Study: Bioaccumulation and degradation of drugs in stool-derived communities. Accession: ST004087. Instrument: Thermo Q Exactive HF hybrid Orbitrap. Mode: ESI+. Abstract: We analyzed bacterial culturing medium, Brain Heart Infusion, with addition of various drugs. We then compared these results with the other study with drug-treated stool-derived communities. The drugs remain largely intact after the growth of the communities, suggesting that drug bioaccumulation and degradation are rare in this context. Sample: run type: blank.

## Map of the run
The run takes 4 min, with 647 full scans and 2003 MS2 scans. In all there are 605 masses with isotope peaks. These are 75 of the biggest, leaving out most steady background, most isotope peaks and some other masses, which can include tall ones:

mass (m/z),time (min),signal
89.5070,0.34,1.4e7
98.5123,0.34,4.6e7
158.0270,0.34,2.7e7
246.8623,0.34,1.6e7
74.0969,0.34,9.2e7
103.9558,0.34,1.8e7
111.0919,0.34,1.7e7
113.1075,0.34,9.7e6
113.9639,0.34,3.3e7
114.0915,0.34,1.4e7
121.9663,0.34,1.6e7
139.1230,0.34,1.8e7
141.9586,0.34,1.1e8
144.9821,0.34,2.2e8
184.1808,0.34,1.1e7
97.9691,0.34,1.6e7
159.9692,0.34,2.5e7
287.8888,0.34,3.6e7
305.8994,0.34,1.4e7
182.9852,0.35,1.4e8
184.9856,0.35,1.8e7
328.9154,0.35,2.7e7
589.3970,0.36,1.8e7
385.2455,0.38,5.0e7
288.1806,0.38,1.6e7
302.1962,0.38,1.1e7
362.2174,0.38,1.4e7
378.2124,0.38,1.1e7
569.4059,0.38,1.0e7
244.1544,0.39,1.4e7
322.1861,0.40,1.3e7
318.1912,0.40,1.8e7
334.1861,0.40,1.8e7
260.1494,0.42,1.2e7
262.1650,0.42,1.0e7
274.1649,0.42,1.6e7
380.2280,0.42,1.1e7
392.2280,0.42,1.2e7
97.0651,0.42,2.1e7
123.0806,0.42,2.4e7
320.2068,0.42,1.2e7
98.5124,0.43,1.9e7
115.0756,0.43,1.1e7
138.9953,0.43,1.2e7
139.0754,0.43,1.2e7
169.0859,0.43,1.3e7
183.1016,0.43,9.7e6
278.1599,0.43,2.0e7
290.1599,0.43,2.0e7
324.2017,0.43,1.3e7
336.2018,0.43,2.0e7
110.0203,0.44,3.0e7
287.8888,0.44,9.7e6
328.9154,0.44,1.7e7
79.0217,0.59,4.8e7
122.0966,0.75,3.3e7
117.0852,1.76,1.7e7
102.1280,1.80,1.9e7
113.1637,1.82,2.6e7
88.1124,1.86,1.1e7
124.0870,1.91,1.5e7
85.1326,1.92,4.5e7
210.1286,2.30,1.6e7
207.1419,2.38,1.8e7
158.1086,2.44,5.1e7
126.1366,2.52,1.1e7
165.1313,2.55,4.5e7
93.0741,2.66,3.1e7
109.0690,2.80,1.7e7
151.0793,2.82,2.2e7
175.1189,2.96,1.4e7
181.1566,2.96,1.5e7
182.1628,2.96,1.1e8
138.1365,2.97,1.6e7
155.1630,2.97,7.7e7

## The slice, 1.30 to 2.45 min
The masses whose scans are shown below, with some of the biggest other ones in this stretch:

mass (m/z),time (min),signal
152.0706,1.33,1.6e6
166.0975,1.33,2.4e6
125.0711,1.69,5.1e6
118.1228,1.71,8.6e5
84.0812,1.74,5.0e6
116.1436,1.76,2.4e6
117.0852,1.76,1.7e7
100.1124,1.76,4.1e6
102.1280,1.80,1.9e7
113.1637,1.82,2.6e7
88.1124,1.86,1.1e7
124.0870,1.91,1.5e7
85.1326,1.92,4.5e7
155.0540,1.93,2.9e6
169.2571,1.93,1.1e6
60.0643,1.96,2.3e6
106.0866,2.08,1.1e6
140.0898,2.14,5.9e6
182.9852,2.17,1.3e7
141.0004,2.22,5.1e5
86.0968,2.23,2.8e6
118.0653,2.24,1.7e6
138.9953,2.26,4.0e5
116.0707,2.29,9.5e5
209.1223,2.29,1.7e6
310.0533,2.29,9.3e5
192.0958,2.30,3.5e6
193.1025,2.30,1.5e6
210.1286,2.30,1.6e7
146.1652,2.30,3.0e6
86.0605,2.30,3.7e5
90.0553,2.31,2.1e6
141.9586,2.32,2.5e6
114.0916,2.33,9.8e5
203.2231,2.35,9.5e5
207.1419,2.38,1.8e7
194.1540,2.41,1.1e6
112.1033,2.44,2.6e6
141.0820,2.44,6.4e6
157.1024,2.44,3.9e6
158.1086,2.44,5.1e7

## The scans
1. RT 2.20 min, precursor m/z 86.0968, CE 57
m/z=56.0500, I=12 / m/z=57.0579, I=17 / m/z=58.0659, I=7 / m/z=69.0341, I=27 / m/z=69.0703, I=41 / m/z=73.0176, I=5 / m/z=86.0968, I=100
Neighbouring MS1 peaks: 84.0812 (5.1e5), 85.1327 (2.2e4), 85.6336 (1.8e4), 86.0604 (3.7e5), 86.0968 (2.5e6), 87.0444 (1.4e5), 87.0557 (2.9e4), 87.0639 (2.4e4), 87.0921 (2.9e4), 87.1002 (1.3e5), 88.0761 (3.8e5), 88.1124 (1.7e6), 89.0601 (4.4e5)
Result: C5H12N+; most likely C5H11N as [M+H]+. No structure assigned.
Chance of each structure for C5H11N [M+H]+:
pentan-2-imine, CCCC(C)=N (15%)
Piperidine, C1CCNCC1 (10%)
not listed (75%)
Peak formulas, by exact mass:
56.0500 = C3H6N+ (C2H6 lost)
58.0659 = C3H8N+ (C2H4 lost)
69.0703 = C5H9+ (NH3 lost)
86.0968 = C5H12N+ (precursor)

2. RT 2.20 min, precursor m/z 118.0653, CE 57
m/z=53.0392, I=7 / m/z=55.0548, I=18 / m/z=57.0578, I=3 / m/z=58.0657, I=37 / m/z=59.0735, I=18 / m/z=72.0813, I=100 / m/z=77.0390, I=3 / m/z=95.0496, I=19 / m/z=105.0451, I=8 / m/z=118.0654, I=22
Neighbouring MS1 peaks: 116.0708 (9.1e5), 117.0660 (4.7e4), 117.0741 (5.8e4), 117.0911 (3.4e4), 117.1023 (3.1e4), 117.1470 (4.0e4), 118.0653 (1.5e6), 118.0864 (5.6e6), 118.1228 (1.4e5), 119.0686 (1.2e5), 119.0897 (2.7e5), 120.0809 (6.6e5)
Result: Composition C8H8N+; not identified further. The spectrum may be mixed.

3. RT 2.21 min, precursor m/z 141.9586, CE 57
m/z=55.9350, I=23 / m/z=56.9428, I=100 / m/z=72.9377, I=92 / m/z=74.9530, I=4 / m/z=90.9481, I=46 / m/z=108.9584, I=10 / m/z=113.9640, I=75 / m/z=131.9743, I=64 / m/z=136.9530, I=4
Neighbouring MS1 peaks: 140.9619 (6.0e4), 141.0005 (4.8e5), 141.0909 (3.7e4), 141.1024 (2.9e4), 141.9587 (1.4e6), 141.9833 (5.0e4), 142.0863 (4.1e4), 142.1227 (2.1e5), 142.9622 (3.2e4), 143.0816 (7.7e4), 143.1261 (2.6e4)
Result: Reads as inorganic or metal-containing ion.

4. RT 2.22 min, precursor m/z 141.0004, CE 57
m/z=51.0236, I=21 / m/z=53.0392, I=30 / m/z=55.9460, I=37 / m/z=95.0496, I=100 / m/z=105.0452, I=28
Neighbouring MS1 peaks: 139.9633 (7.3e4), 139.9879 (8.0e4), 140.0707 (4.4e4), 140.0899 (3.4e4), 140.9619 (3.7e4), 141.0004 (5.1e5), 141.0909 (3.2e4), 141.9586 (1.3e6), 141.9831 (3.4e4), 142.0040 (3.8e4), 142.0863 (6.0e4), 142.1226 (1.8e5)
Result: Composition C6H5O2S+; not identified further. Much of the strong signal is not assigned to this ion.

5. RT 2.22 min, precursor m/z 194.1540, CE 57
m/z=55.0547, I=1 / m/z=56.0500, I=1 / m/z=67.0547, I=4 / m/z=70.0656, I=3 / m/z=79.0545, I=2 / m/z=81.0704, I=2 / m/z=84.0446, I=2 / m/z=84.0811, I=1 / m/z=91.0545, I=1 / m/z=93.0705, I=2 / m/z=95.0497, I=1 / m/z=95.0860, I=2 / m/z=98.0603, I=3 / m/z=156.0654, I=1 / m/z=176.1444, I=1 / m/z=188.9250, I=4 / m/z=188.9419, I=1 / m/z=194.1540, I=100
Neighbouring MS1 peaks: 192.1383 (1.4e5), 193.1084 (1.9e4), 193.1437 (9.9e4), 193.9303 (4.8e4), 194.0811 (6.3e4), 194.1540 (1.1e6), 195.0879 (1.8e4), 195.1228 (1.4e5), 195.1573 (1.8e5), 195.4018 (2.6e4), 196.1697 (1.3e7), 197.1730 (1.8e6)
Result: C12H20NO+; most likely C12H19NO as [M+H]+. No structure assigned.
Chance of each structure for C12H19NO [M+H]+:
1-azatricyclo[7.3.1.05,13]tridecan-2-one, O=C1CCC2CCCC3CCCN1C32 (15%)
4-methyl-9-azatricyclo[7.3.0.03,5]dodecan-8-one, CC1C2CCC(=O)N3CCCC3CC12 (6%)
C=CCC1CCCC(=O)N2CCCC12 (5%)
not listed (74%)
Peak formulas, by exact mass:
55.0547 = C4H7+ (C8H13NO lost)
56.0500 = C3H6N+ (C9H14O lost)
67.0547 = C5H7+ (C7H13NO lost)
70.0656 = C4H8N+ (C8H12O lost)
79.0545 = C6H7+ (C6H13NO lost)
81.0704 = C6H9+ (C6H11NO lost)
84.0446 = C4H6NO+ (C8H14 lost)
84.0811 = C5H10N+ (C7H10O lost)
91.0545 = C7H7+ (C5H13NO lost)
93.0705 = C7H9+ (C5H11NO lost)
95.0497 = C6H7O+ (C6H13N lost)
95.0860 = C7H11+ (C5H9NO lost)
98.0603 = C5H8NO+ (C7H12 lost)
176.1444 = C12H18N+ (H2O lost)
194.1540 = C12H20NO+ (precursor)

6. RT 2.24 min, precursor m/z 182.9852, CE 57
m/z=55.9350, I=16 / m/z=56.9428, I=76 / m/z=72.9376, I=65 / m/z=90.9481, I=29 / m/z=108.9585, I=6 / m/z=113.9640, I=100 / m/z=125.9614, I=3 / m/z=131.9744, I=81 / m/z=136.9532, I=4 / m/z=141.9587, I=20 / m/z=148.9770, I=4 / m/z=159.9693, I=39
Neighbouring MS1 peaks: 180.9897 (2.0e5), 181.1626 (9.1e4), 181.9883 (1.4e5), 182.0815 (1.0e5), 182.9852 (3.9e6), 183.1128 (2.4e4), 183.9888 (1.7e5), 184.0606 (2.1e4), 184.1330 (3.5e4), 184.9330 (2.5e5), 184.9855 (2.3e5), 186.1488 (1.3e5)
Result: Reads as inorganic or metal-containing ion.

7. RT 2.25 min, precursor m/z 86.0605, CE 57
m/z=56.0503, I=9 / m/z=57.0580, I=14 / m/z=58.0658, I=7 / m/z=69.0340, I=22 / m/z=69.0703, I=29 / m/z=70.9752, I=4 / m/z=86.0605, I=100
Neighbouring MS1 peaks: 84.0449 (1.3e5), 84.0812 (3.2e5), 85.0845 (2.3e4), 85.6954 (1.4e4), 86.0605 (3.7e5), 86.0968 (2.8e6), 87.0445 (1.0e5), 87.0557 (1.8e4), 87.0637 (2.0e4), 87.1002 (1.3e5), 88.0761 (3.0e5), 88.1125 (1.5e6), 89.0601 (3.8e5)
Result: C4H8NO+; most likely C4H7NO as [M+H]+. No structure assigned. The spectrum may be mixed.
Chance of each structure:
2-Pyrrolidinone, OC1=NCCC1 as [M+H]+ (12%)
gamma-Aminobutyric acid, NCCCC(=O)O as [M+H-H2O]+ (4%)
not listed (84%)
Peak formulas, by exact mass:
56.0503 = C3H6N+ (CH2O lost)
58.0658 = C3H8N+ (CO lost)
69.0340 = C4H5O+ (NH3 lost)
86.0605 = C4H8NO+ (precursor)

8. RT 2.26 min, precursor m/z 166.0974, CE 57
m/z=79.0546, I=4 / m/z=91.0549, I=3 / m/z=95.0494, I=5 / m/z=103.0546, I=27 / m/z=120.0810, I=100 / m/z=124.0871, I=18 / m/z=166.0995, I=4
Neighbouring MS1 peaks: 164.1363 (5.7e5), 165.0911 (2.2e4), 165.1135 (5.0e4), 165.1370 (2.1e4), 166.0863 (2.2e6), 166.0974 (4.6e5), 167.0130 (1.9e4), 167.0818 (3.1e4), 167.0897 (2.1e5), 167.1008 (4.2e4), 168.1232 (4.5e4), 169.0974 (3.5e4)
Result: C8H12N3O+; most likely C8H11N3O as [M+H]+. No structure assigned. The spectrum may be mixed.

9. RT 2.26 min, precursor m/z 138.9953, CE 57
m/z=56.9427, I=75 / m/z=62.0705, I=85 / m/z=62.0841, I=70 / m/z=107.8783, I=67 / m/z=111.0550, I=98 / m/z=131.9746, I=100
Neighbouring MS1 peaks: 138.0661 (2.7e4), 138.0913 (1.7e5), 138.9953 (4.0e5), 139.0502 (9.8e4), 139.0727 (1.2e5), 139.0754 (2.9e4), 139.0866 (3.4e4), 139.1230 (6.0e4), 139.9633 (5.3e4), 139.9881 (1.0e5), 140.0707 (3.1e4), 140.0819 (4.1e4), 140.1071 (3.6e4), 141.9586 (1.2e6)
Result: Reads as inorganic or metal-containing ion. This scan alone may not settle the call.

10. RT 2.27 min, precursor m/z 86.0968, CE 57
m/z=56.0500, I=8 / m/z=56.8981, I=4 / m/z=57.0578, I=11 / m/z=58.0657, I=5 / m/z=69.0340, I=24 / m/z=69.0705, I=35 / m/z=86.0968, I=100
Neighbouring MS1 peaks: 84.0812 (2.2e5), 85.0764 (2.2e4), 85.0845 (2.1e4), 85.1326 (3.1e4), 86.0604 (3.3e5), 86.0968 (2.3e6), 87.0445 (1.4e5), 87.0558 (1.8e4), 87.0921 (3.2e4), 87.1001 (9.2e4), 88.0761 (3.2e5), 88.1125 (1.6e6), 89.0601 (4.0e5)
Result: C5H12N+; most likely C5H11N as [M+H]+. No structure assigned.
Chance of each structure for C5H11N [M+H]+:
pentan-2-imine, CCCC(C)=N (15%)
Piperidine, C1CCNCC1 (10%)
not listed (75%)
Peak formulas, by exact mass:
56.0500 = C3H6N+ (C2H6 lost)
58.0657 = C3H8N+ (C2H4 lost)
69.0705 = C5H9+ (NH3 lost)
86.0968 = C5H12N+ (precursor)

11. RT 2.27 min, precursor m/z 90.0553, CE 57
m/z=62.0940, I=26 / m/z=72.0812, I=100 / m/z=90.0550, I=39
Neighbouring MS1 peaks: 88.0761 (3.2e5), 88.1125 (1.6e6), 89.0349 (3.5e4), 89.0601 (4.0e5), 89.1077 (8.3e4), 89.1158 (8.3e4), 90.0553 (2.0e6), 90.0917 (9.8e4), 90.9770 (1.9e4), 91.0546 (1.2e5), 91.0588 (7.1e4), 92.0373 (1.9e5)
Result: Best ion formula, uncertain: C3H8NO2+. This scan alone may not settle the call. Much of the strong signal is not assigned to this ion.

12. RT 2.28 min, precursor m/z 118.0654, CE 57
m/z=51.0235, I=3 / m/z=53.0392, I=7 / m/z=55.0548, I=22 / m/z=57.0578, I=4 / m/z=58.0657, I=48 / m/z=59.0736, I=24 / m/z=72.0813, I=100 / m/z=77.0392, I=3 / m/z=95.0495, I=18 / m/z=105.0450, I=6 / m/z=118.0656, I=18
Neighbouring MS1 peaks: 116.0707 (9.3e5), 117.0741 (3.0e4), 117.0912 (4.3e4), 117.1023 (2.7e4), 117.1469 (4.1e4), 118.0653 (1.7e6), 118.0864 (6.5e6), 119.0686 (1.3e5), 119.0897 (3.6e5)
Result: Composition C8H8N+; not identified further. The spectrum may be mixed.

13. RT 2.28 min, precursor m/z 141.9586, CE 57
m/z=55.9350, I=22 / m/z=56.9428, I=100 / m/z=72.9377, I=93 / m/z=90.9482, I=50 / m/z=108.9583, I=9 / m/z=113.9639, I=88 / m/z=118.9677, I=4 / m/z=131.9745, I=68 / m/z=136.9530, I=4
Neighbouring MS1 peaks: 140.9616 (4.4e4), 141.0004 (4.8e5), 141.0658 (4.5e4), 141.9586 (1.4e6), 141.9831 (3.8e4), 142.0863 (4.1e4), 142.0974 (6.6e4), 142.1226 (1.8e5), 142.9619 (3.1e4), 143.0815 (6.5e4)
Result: Reads as inorganic or metal-containing ion.

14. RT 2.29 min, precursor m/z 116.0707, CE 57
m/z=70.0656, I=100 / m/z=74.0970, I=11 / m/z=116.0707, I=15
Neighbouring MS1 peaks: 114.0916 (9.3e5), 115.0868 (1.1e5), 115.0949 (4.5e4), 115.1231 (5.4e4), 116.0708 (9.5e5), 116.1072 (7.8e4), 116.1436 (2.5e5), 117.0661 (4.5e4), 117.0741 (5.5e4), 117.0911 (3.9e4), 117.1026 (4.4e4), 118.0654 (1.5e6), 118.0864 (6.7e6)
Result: C5H10NO2+; most likely C5H9NO2 as [M+H]+. No structure assigned. Likely class: Carboxylic acids and derivatives.
Chance of each structure for C5H9NO2 [M+H]+:
Proline, O=C(O)C1CCCN1 (34%)
not listed (66%)
Peak formulas, by exact mass:
70.0656 = C4H8N+ (CH2O2 lost)
116.0707 = C5H10NO2+ (precursor)

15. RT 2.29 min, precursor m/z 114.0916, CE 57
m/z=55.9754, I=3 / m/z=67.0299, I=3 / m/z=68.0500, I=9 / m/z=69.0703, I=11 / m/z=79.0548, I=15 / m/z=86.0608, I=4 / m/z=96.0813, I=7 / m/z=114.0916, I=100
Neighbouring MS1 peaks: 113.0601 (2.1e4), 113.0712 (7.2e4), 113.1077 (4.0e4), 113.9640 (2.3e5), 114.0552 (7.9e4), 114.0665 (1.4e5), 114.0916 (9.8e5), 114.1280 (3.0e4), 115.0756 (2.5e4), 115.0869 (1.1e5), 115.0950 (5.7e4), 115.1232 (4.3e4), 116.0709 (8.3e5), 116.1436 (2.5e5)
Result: Composition C6H12NO+; not identified further.
Chance of each structure:
Aminocaproic acid, NCCCCCC(=O)O as [M+H-H2O]+ (28%)
Caprolactam, OC1=NCCCCC1 as [M+H]+ (17%)
Leucine, CC(C)CC(N)C(=O)O as [M+H-H2O]+ (3%)
not listed (52%)
Peak formulas, by exact mass:
68.0500 = C4H6N+ (C2H6O lost)
69.0703 = C5H9+ (CH3NO lost)
79.0548 = C6H7+ (H2O + NH3 lost)
86.0608 = C4H8NO+ (C2H4 lost)
96.0813 = C6H10N+ (H2O lost)
114.0916 = C6H12NO+ (precursor)

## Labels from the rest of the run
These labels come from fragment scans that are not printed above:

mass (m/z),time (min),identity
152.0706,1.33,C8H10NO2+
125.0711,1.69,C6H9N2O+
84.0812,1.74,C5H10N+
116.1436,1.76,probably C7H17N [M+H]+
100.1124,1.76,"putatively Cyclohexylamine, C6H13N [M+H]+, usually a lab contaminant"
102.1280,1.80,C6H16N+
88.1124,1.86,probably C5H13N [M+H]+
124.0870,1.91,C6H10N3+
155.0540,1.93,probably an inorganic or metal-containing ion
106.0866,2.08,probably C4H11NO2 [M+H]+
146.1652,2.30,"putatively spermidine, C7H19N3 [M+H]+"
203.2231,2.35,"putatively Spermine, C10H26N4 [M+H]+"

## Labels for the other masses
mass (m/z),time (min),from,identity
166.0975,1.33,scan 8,probably C8H11N3O [M+H]+ (the spectrum may be mixed)
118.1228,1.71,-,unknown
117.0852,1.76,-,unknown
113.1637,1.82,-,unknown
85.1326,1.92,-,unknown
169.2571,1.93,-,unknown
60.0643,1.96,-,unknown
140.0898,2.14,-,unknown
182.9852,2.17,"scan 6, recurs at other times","probably an inorganic or metal-containing ion (perhaps background, or a peak's tail)"
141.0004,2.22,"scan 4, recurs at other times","probably C6H5O2S+ (the spectrum may be mixed) (perhaps background, or a peak's tail)"
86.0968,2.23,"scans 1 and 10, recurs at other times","probably C5H11N [M+H]+ (perhaps background, or a peak's tail)"
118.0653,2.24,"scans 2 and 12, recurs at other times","probably C8H8N+ (the spectrum may be mixed) (perhaps background, or a peak's tail)"
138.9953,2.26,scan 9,probably an inorganic or metal-containing ion
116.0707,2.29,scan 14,probably C5H9NO2 [M+H]+
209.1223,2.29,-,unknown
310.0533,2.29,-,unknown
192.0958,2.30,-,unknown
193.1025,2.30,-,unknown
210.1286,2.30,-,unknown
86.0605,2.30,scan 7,probably C4H7NO [M+H]+ (the spectrum may be mixed)
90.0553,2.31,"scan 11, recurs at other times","tentatively C3H8NO2+ (the spectrum may be mixed) (perhaps background, or a peak's tail)"
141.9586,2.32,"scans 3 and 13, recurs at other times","probably an inorganic or metal-containing ion (perhaps background, or a peak's tail)"
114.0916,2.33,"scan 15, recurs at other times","C6H12NO+ (perhaps background, or a peak's tail)"
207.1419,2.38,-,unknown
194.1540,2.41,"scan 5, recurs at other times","probably C12H19NO [M+H]+ (perhaps background, or a peak's tail)"
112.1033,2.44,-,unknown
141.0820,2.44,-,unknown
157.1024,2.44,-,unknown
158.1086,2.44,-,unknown